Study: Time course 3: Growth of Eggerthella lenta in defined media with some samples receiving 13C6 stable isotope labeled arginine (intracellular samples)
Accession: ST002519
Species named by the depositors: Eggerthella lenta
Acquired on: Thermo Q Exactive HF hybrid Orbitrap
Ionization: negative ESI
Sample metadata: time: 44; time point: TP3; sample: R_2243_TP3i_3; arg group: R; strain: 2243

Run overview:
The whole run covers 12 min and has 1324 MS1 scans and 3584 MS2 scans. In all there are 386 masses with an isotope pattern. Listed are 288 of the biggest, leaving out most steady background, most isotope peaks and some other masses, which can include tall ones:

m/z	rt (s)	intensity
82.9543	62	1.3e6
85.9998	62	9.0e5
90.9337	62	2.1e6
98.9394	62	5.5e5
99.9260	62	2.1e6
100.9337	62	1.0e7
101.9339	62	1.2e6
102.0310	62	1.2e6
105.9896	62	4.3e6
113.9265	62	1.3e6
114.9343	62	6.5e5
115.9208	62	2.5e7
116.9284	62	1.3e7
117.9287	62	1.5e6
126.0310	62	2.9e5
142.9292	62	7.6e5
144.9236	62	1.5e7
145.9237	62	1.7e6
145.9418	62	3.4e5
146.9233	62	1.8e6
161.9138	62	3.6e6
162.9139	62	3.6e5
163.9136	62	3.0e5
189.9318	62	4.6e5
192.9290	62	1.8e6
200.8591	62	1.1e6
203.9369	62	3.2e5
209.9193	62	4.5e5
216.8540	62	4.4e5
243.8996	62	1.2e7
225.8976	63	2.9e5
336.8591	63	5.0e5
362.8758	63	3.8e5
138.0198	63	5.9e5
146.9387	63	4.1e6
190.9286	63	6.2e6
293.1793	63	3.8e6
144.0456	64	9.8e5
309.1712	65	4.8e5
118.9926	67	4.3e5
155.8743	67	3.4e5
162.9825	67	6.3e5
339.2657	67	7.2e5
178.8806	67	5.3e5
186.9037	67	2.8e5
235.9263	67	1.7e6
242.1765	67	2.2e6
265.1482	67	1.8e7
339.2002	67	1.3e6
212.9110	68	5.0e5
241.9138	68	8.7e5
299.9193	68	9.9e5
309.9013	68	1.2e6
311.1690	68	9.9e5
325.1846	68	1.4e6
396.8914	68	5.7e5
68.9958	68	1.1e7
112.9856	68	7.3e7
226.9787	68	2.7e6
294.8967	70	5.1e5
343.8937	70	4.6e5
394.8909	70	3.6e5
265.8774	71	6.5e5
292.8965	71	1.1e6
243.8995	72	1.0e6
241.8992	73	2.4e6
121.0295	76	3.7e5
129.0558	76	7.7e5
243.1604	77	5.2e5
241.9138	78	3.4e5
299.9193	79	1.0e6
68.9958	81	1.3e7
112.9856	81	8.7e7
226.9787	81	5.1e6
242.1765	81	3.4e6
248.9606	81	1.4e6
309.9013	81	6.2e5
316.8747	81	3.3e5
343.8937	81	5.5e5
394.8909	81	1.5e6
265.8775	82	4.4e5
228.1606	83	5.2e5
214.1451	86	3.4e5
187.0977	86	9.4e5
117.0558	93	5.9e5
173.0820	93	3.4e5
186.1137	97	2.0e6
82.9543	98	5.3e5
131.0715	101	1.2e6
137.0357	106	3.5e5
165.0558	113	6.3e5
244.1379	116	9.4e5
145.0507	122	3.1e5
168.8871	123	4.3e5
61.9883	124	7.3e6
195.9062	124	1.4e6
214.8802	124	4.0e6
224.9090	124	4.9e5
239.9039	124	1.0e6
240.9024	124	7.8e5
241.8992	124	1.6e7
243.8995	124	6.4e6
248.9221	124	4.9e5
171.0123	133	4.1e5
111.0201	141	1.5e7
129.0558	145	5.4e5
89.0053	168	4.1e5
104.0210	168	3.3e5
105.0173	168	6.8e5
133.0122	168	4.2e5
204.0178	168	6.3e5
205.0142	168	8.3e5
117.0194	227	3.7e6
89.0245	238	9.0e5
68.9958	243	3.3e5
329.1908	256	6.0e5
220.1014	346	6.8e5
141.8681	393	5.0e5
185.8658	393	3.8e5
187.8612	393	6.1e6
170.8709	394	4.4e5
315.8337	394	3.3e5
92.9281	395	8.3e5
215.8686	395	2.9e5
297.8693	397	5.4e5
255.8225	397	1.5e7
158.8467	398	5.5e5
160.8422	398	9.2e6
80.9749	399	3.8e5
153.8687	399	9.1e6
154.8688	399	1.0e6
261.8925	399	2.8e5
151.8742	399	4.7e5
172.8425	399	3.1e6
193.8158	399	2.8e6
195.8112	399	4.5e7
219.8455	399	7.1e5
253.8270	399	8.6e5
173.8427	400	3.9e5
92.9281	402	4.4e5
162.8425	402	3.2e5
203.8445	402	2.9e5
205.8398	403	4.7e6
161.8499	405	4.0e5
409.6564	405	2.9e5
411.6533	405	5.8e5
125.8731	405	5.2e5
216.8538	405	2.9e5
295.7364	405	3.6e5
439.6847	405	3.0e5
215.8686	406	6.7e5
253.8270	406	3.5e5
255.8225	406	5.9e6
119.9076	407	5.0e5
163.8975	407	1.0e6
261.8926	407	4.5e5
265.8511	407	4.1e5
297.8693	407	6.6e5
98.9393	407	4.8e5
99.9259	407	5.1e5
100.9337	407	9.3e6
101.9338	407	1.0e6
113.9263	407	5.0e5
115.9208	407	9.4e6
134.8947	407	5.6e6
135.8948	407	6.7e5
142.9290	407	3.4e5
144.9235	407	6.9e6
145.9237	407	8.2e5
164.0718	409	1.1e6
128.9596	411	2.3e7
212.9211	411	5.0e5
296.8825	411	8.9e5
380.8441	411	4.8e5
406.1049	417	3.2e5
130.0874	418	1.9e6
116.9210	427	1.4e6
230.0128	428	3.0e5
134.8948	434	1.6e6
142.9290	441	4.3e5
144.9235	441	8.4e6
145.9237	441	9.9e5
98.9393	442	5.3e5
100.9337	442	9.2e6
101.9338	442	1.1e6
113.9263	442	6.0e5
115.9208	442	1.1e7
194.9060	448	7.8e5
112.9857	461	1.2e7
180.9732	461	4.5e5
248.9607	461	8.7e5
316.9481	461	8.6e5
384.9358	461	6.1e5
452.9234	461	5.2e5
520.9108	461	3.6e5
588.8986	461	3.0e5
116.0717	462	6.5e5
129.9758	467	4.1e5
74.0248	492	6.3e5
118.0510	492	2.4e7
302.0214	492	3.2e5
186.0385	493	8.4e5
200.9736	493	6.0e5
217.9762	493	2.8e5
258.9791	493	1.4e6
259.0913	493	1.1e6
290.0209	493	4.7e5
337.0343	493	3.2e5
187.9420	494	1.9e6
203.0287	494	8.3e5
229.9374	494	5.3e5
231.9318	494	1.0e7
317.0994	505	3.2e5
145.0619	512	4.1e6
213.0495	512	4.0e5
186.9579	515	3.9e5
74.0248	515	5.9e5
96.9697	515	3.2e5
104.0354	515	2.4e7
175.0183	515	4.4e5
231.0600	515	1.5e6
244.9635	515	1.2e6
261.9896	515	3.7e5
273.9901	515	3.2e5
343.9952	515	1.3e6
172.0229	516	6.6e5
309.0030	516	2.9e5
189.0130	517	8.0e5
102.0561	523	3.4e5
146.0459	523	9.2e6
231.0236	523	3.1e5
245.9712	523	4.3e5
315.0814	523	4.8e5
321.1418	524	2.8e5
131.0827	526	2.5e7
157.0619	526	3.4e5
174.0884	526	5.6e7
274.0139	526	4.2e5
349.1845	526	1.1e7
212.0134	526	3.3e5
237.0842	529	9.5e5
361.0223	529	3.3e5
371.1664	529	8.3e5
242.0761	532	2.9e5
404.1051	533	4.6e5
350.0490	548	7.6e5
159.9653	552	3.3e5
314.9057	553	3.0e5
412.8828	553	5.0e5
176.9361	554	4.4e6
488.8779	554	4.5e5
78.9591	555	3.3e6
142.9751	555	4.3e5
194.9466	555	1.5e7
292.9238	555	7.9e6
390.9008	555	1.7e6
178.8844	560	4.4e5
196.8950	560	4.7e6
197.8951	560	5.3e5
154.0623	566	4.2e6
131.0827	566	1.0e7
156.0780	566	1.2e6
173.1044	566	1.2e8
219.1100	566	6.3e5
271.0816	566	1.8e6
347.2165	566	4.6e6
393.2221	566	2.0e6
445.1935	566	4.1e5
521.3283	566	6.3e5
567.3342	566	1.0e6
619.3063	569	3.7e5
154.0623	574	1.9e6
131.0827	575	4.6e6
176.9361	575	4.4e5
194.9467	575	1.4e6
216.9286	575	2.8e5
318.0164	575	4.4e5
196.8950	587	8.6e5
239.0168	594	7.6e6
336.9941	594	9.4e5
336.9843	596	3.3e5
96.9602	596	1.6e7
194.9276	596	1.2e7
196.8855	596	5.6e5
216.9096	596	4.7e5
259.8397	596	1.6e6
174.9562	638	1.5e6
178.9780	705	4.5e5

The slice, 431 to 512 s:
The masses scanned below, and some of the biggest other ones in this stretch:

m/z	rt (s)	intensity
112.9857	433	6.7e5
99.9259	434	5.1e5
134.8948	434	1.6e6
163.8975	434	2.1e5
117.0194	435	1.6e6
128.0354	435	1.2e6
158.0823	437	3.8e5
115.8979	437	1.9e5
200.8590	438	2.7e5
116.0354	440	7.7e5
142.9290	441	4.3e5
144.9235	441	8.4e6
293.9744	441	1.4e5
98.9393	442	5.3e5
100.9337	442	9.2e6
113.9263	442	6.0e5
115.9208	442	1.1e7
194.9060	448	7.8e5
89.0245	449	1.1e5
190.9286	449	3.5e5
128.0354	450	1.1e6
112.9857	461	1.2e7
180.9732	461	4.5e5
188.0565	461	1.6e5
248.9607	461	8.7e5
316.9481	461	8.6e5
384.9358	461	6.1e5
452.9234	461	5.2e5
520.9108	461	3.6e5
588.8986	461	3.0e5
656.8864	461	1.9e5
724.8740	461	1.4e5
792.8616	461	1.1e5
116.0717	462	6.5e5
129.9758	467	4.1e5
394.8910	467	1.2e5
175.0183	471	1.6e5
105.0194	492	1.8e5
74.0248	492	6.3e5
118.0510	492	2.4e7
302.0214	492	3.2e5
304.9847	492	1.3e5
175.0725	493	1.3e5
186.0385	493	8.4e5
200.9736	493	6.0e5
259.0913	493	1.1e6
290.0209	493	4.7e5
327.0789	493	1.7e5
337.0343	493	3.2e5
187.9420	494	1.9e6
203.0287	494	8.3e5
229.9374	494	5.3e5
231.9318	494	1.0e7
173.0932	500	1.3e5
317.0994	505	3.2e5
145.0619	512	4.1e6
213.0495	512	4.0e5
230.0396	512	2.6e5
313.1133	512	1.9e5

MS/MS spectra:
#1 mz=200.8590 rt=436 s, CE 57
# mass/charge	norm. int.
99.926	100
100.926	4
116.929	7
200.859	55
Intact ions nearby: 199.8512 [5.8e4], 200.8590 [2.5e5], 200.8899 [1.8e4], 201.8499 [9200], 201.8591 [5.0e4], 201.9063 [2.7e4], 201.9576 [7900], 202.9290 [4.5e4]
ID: Reads as inorganic or metal-containing ion. (p = 0.80)

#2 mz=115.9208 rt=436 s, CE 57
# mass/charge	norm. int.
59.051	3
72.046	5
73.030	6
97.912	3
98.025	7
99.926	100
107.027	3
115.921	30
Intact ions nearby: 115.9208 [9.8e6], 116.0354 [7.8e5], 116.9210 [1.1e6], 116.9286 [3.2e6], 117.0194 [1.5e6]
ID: No confident formula. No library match.

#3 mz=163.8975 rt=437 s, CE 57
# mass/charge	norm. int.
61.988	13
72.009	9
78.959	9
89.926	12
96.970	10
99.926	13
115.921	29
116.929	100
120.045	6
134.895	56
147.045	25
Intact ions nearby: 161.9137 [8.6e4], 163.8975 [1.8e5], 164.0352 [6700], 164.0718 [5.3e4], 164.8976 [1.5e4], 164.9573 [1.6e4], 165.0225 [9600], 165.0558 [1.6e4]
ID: Reads as inorganic or metal-containing ion. (p = 0.80)

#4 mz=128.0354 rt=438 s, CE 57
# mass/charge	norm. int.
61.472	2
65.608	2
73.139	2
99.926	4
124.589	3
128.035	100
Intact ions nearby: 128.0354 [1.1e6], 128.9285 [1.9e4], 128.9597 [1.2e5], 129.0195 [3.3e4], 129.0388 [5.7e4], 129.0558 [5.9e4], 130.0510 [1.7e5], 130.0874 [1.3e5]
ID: Composition C5H6NO3-; not identified further. A better scan would help confirm this.

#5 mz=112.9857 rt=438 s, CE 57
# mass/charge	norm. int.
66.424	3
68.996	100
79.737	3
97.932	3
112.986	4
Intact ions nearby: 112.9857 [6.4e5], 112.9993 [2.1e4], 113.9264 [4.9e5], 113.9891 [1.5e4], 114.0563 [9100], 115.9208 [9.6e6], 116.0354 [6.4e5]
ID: [M-H]- of C2HF3O2, probably Trifluoroacetic acid, O=C(O)C(F)(F)F. (p = 0.82). Likely class: Carboxylic acids and derivatives.
Peak assignments:
- 68.996 CF3- loss of CO2
- 112.986 precursor
Chance of each structure for C2HF3O2 [M-H]-:
- Trifluoroacetic acid, O=C(O)C(F)(F)F 0.82
- other 0.18

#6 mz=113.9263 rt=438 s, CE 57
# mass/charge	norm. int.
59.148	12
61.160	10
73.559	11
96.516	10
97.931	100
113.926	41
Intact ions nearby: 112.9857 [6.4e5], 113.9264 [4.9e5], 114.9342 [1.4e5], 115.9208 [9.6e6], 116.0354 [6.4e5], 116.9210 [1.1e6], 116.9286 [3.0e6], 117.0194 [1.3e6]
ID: Reads as inorganic or metal-containing ion. A better scan would help confirm this. (p = 0.78)

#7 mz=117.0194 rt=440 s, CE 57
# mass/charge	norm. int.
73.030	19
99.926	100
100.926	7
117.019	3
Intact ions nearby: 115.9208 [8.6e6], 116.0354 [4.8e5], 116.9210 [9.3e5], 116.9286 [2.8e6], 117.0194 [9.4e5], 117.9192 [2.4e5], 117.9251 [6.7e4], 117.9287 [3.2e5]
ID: Composition C4H5O4-; not identified further. The spectrum may be mixed.

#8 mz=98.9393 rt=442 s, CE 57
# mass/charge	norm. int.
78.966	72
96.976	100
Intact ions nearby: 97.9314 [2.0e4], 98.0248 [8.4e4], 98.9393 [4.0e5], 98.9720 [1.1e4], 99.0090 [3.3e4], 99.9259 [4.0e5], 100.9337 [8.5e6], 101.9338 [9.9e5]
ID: Reads as inorganic or metal-containing ion. A better scan would help confirm this. (p = 0.78)

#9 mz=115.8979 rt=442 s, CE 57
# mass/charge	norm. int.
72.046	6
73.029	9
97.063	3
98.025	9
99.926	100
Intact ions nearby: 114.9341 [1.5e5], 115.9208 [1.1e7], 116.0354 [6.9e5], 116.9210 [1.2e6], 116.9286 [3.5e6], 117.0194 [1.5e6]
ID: No confident formula. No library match. The spectrum may be mixed.

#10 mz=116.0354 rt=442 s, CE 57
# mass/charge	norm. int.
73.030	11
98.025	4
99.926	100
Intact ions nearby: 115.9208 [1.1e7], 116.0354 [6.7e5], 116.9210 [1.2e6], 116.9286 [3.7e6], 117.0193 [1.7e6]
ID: Composition C4H6NO3-; not identified further. Some main peaks are unassigned, so the spectrum may be mixed. The spectrum may be mixed.

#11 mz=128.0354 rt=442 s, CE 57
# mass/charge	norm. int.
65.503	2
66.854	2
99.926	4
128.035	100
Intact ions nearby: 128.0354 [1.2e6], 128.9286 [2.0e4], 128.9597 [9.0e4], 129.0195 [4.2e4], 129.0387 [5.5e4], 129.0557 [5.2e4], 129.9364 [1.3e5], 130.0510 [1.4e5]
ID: Composition C5H6NO3-; not identified further. A better scan would help confirm this.

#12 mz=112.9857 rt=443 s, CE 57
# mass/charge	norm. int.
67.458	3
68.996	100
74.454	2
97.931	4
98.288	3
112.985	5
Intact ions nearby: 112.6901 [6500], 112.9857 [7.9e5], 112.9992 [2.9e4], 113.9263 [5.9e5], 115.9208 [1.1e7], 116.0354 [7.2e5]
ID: [M-H]- of C2HF3O2, probably Trifluoroacetic acid, O=C(O)C(F)(F)F. (p = 0.82).
Peak assignments:
- 68.996 CF3- loss of CO2
- 112.985 precursor
Chance of each structure for C2HF3O2 [M-H]-:
- Trifluoroacetic acid, O=C(O)C(F)(F)F 0.82
- other 0.18

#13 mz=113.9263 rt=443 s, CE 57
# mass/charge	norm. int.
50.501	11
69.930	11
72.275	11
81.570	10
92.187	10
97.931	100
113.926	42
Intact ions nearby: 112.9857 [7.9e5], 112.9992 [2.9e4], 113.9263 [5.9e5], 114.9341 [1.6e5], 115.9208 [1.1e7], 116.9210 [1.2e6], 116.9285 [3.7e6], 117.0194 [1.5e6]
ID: Reads as inorganic or metal-containing ion. A better scan would help confirm this. (p = 0.78)

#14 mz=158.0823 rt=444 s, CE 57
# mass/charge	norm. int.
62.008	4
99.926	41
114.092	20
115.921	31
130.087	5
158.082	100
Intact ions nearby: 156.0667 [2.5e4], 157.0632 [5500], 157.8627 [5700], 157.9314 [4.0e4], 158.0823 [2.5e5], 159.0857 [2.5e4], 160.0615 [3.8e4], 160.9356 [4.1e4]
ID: Reads as inorganic or metal-containing ion. (p = 0.80)

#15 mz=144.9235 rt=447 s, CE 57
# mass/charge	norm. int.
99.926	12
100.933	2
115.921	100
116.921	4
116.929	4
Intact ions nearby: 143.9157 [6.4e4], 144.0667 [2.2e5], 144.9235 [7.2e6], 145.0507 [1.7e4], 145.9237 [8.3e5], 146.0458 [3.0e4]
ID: Reads as inorganic or metal-containing ion. (p = 0.80)

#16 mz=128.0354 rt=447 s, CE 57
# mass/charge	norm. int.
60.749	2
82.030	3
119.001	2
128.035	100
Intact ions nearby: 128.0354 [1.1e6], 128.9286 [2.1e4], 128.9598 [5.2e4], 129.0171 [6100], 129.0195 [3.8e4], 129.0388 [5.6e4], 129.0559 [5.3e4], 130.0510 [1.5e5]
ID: Composition C5H6NO3-; not identified further. A better scan would help confirm this.

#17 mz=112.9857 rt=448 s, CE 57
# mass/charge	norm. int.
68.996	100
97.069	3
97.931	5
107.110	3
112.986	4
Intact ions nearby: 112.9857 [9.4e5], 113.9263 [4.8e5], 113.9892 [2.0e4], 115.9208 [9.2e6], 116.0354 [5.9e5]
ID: Tentatively Trifluoroacetic acid, O=C(O)C(F)(F)F (C2HF3O2, [M-H]-). (p = 0.69).
Peak assignments:
- 68.996 CF3- loss of CO2
- 112.986 precursor
Chance of each structure for C2HF3O2 [M-H]-:
- Trifluoroacetic acid, O=C(O)C(F)(F)F 0.69
- 2,2-difluoro-2-hydroxyacetyl fluoride, O=C(F)C(O)(F)F 0.06
- 3,3,4-trifluorodioxetane, FC1OOC1(F)F 0.04
- other 0.21

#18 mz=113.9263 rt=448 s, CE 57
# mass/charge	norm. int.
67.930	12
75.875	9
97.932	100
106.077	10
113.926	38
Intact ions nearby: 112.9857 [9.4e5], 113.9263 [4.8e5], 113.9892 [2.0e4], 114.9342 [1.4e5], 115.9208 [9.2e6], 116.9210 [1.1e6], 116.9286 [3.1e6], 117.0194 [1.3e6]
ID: Reads as inorganic or metal-containing ion. (p = 0.65)

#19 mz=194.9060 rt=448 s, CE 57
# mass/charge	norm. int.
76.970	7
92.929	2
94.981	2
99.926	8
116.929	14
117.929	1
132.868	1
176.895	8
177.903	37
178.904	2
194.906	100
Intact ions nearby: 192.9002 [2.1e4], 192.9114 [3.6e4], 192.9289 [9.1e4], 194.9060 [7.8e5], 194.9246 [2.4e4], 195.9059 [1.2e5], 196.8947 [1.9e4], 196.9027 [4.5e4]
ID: Reads as inorganic or metal-containing ion. (p = 0.80)

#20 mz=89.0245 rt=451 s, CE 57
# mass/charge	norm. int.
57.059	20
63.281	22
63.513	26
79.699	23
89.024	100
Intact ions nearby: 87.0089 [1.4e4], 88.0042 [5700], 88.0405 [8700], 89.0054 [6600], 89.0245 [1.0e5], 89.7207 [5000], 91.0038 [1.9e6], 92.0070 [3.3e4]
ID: Composition C3H5O3-; not identified further. A better scan would help confirm this.

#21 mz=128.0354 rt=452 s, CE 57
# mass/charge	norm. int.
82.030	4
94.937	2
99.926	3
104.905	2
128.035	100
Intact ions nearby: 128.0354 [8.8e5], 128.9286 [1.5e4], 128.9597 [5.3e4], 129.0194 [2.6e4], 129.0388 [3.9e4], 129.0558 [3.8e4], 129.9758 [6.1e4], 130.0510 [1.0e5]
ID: Composition C5H6NO3-; not identified further.

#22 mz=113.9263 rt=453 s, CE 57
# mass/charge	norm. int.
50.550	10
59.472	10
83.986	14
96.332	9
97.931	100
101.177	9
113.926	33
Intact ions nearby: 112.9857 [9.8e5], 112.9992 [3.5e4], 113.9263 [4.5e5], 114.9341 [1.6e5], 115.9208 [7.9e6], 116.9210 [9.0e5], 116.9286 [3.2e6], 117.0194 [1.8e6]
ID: Reads as inorganic or metal-containing ion. A better scan would help confirm this. (p = 0.78)

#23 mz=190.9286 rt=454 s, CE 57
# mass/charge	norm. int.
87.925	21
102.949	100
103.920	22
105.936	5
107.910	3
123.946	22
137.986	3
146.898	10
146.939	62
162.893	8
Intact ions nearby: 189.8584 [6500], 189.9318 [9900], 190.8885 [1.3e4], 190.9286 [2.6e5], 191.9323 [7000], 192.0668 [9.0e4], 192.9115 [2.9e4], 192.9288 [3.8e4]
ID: Reads as inorganic or metal-containing ion. (p = 0.80)

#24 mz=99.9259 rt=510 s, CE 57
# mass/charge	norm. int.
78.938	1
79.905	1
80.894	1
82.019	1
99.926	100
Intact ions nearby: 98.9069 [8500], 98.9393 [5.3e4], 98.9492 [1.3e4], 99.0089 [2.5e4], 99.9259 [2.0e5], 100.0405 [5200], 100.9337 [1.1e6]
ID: Reads as inorganic or metal-containing ion. (p = 0.65)

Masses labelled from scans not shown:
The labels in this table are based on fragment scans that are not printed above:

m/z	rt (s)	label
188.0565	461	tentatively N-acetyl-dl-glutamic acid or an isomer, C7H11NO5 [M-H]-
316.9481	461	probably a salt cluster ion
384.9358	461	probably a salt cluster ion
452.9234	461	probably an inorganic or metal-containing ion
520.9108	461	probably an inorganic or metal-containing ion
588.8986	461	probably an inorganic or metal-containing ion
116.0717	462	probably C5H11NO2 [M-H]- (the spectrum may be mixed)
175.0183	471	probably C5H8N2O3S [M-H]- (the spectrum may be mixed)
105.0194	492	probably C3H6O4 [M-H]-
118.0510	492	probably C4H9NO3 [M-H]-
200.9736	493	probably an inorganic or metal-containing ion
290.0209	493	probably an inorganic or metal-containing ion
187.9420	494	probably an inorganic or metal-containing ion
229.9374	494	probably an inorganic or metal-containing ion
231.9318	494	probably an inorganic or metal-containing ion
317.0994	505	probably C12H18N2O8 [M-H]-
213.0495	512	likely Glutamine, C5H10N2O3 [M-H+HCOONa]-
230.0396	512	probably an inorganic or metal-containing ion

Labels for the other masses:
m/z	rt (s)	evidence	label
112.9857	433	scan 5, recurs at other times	likely Trifluoroacetic acid, C2HF3O2 [M-H]-, usually a lab contaminant (perhaps background, or a peak's tail)
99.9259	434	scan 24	probably an inorganic or metal-containing ion
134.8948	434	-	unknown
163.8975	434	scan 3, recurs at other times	probably an inorganic or metal-containing ion (perhaps background, or a peak's tail)
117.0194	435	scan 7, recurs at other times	probably C4H5O4- (the spectrum may be mixed) (perhaps background, or a peak's tail)
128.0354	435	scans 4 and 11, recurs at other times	probably C5H6NO3- (perhaps background, or a peak's tail)
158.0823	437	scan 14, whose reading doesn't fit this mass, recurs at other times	unknown (perhaps background, or a peak's tail)
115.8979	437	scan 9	unknown
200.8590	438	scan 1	probably an inorganic or metal-containing ion
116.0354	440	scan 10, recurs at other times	probably C4H6NO3- (the spectrum may be mixed) (perhaps background, or a peak's tail)
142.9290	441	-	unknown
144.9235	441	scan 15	probably an inorganic or metal-containing ion
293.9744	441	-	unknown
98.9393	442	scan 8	probably an inorganic or metal-containing ion
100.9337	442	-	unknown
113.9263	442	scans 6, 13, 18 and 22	probably an inorganic or metal-containing ion
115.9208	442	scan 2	unknown
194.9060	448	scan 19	probably an inorganic or metal-containing ion
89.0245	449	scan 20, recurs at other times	probably C3H5O3- (perhaps background, or a peak's tail)
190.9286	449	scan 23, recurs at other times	probably an inorganic or metal-containing ion (perhaps background, or a peak's tail)
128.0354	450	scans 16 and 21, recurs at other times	probably C5H6NO3- (perhaps background, or a peak's tail)
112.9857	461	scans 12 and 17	likely Trifluoroacetic acid, C2HF3O2 [M-H]-, usually a lab contaminant
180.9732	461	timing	probably [M-H+HCOONa]- of the molecule that gives 112.9857 (likely Trifluoroacetic acid), usually a lab contaminant
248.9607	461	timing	probably [2M+Na-2H]- of the molecule that gives 112.9857 (likely Trifluoroacetic acid), usually a lab contaminant
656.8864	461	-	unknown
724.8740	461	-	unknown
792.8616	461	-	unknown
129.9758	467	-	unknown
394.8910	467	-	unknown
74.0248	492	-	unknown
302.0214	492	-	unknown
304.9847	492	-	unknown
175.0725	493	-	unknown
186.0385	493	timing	probably [M-H+HCOONa]- of the molecule that gives 118.0510 (C4H9NO3)
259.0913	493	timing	probably [2M+Na-2H]- of the molecule that gives 118.0510 (C4H9NO3)
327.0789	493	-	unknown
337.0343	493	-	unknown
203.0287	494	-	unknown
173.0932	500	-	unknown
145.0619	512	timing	probably [M-H]- of the molecule that gives 213.0495 (likely Glutamine)
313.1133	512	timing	probably [2M+Na-2H]- of the molecule that gives 213.0495 (likely Glutamine)

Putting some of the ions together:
- At 461 s, 3 masses probably come from one molecule, likely Trifluoroacetic acid (C2HF3O2), usually a lab contaminant: 112.9857 [M-H]-, 180.9732 [M-H+HCOONa]- and 248.9607 [2M+Na-2H]-.
- At 492 s, 3 masses probably come from one molecule, C4H9NO3: 118.0510 [M-H]-, 186.0385 [M-H+HCOONa]- and 259.0913 [2M+Na-2H]-.
- At 512 s, 3 masses probably come from one molecule, likely Glutamine (C5H10N2O3): 213.0495 [M-H+HCOONa]-, 145.0619 [M-H]- and 313.1133 [2M+Na-2H]-.